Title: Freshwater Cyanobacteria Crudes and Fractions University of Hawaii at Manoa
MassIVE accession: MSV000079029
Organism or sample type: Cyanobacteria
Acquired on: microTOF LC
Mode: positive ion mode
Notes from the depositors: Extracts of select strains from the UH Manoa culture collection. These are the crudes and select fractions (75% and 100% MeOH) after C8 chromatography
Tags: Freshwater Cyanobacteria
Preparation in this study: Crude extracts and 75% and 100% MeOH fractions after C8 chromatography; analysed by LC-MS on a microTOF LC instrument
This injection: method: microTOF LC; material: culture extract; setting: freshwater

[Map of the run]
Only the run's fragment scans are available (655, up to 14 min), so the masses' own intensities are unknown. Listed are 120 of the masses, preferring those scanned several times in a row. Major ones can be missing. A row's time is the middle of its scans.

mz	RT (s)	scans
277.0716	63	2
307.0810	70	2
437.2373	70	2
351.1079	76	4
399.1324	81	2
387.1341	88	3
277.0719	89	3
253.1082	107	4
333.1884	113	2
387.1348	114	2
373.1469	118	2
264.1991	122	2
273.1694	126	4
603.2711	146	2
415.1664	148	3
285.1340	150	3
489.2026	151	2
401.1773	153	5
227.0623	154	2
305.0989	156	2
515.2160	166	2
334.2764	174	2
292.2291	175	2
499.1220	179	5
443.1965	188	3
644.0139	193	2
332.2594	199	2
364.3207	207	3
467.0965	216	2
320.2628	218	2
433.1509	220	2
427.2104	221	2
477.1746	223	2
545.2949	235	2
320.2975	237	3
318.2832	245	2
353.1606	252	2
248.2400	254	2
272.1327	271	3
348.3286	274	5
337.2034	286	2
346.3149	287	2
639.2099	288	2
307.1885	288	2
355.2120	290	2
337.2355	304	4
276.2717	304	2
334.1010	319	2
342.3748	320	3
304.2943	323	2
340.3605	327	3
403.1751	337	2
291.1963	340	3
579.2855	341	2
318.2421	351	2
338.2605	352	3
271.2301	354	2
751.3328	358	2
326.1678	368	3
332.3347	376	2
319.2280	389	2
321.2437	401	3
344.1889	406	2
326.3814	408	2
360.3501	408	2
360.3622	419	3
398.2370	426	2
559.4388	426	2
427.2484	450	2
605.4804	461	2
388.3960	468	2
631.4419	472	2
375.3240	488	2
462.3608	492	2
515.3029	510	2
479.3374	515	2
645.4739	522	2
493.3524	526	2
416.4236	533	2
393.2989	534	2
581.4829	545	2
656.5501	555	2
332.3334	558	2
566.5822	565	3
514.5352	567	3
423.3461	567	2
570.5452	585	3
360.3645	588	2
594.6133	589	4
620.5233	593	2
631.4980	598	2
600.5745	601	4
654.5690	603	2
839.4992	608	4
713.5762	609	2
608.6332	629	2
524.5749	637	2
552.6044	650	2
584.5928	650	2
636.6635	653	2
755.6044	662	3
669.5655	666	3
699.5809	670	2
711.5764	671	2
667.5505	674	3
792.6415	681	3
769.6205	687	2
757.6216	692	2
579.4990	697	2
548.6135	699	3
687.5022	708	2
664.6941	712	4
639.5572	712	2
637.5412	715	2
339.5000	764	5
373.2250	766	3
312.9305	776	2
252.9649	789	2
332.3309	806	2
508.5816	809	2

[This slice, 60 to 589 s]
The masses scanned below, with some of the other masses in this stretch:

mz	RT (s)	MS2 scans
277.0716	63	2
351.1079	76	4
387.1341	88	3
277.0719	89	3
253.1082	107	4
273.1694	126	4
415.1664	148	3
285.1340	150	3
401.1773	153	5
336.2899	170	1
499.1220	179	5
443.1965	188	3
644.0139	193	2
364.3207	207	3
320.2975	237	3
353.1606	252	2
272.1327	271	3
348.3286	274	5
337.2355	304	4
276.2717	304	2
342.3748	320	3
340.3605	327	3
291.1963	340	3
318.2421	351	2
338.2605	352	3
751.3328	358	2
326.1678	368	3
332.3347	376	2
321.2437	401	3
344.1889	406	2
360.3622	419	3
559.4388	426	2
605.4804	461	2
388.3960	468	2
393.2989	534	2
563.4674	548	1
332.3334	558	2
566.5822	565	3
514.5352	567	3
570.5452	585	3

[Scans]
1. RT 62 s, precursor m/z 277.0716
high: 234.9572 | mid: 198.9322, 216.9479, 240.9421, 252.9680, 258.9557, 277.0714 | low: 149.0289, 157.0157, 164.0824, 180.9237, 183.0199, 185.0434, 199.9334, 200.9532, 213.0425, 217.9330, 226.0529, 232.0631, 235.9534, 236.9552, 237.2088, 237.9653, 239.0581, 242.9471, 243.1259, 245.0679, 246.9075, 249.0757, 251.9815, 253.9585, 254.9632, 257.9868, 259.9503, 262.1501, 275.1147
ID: Likely inorganic or metal-containing ion. A better scan would help confirm this.

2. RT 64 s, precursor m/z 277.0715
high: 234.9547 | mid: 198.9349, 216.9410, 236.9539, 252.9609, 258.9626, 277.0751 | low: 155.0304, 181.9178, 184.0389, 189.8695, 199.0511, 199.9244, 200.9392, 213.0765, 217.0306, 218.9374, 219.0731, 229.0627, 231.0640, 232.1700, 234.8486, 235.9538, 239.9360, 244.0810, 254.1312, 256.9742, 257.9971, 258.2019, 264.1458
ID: Likely inorganic or metal-containing ion.

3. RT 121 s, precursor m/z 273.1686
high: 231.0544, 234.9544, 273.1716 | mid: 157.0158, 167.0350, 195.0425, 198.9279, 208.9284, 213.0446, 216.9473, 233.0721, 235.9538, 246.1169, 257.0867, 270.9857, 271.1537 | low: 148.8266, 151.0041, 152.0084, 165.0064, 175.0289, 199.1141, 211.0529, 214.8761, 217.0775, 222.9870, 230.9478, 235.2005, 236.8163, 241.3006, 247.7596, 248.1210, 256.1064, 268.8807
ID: Likely inorganic or metal-containing ion. A better scan would help confirm this.

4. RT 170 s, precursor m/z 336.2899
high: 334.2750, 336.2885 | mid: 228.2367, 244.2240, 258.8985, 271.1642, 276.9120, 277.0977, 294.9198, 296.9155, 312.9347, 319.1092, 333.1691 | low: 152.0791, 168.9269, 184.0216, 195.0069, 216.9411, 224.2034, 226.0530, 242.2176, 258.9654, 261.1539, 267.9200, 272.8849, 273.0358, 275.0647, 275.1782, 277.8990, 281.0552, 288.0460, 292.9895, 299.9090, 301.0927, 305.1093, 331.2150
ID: Tentative composition C21H38NO2+.

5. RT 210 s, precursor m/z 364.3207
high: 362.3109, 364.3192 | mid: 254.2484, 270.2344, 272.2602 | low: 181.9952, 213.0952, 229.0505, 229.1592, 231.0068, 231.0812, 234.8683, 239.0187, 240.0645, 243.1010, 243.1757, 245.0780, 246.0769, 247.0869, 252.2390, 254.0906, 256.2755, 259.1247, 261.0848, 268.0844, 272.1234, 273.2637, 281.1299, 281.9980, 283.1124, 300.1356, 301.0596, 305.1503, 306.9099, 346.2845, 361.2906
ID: C23H42NO2+; most likely C23H42NO2 as [M]+. No structure assigned.

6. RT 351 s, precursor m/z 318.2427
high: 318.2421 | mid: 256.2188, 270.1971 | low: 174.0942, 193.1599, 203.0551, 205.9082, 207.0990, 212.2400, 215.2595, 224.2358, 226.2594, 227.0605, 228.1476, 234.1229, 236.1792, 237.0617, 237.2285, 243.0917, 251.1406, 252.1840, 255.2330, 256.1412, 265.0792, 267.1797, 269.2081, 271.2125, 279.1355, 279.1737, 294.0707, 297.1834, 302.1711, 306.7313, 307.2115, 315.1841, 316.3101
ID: Tentative composition C20H32NO2+.

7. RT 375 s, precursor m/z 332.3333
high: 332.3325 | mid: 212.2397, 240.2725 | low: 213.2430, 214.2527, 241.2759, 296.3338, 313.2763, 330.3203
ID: Tentative composition C23H42N+.

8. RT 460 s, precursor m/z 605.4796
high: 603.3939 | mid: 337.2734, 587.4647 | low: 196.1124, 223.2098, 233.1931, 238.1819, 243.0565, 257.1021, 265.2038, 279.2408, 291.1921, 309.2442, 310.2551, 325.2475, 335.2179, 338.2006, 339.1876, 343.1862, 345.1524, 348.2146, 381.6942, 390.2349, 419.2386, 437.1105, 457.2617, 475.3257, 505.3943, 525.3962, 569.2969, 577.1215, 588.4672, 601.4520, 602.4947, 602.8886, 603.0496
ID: Tentative composition C37H65O6+. A better scan would help confirm this.

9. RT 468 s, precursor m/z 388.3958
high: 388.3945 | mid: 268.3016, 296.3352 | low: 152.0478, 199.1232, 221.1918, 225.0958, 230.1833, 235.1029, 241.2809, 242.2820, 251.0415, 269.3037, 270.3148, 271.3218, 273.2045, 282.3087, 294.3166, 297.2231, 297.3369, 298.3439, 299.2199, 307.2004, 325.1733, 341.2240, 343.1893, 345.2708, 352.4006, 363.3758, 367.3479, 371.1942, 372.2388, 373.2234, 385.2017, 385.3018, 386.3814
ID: Tentative composition C27H50N+.

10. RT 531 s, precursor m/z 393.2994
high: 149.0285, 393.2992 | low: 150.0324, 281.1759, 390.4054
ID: Tentative composition C24H41O4+. A better scan would help confirm this.

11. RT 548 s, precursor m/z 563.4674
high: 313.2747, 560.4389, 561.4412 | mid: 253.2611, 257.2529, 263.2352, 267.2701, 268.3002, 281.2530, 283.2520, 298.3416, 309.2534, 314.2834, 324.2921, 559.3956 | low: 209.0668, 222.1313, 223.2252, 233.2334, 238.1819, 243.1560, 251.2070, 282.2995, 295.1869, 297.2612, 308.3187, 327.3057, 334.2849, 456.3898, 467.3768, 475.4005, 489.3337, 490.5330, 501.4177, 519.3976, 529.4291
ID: Tentative composition C35H63O5+.

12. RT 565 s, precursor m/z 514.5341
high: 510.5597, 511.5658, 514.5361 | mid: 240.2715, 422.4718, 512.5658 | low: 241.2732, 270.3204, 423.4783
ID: Composition C36H68N+; not identified further. A better scan would help confirm this. Much of the strong signal is not assigned to this ion.

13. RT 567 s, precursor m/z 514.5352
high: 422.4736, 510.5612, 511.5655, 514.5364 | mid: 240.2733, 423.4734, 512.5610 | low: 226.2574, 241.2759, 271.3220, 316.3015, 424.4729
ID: Composition C36H68N+; not identified further. A better scan would help confirm this. Much of the strong signal is not assigned to this ion.

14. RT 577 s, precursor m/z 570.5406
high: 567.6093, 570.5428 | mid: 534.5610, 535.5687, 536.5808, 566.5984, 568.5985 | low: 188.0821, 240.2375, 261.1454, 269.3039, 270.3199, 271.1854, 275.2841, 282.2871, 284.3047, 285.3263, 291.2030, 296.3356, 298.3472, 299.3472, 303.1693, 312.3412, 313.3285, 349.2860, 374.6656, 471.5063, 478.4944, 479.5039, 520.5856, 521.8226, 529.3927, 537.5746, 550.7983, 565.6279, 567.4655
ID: Likely inorganic or metal-containing ion. A better scan would help confirm this.

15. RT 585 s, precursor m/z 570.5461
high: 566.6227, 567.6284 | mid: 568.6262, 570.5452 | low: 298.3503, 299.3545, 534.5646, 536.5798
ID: Likely inorganic or metal-containing ion.

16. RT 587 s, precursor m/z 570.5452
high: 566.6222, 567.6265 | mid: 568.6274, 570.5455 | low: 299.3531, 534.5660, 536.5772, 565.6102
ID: Likely inorganic or metal-containing ion.

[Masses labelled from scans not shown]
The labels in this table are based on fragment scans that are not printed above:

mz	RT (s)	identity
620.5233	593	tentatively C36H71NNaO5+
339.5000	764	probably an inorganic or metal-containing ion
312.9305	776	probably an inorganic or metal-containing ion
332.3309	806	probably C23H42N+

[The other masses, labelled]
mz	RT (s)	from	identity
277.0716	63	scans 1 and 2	probably an inorganic or metal-containing ion
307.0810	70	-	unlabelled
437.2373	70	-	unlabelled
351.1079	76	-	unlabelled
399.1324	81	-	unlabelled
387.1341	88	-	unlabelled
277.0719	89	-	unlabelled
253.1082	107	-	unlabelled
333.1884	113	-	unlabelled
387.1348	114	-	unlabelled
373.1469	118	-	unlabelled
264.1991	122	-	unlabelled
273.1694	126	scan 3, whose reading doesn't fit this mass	unlabelled
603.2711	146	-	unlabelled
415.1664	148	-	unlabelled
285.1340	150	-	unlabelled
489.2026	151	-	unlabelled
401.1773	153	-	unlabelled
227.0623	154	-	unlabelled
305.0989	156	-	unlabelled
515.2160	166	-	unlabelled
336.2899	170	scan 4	tentatively C21H38NO2+
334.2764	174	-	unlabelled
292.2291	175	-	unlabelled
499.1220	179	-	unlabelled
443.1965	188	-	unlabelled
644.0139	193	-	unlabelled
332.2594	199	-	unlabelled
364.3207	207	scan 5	probably C23H42NO2 [M]+
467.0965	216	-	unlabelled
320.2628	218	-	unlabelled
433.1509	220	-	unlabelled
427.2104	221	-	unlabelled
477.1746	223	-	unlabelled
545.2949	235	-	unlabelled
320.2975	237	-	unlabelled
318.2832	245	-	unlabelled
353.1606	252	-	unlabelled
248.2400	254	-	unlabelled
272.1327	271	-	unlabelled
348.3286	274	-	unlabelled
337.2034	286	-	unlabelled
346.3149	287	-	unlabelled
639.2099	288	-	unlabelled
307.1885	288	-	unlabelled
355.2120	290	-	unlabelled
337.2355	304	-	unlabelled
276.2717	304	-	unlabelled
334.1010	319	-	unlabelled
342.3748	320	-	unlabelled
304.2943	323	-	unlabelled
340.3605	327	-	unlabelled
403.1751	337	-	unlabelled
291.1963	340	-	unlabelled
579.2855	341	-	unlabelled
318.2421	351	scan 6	tentatively C20H32NO2+
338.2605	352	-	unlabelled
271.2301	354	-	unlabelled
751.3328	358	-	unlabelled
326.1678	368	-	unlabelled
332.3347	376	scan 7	tentatively C23H42N+
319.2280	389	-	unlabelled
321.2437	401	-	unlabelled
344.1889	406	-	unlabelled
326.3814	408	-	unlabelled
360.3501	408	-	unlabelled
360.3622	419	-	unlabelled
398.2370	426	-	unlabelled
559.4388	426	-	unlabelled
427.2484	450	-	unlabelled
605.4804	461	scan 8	tentatively C37H65O6+
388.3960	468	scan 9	tentatively C27H50N+
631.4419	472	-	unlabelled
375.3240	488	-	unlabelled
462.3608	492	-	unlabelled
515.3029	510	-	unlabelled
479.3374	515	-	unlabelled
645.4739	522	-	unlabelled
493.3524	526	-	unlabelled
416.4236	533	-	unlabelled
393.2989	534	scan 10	tentatively C24H41O4+
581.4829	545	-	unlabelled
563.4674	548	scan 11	tentatively C35H63O5+
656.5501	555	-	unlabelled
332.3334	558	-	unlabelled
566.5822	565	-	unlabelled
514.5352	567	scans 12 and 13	probably C36H68N+ (the spectrum may be mixed)
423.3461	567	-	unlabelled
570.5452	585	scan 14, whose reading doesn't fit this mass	unlabelled
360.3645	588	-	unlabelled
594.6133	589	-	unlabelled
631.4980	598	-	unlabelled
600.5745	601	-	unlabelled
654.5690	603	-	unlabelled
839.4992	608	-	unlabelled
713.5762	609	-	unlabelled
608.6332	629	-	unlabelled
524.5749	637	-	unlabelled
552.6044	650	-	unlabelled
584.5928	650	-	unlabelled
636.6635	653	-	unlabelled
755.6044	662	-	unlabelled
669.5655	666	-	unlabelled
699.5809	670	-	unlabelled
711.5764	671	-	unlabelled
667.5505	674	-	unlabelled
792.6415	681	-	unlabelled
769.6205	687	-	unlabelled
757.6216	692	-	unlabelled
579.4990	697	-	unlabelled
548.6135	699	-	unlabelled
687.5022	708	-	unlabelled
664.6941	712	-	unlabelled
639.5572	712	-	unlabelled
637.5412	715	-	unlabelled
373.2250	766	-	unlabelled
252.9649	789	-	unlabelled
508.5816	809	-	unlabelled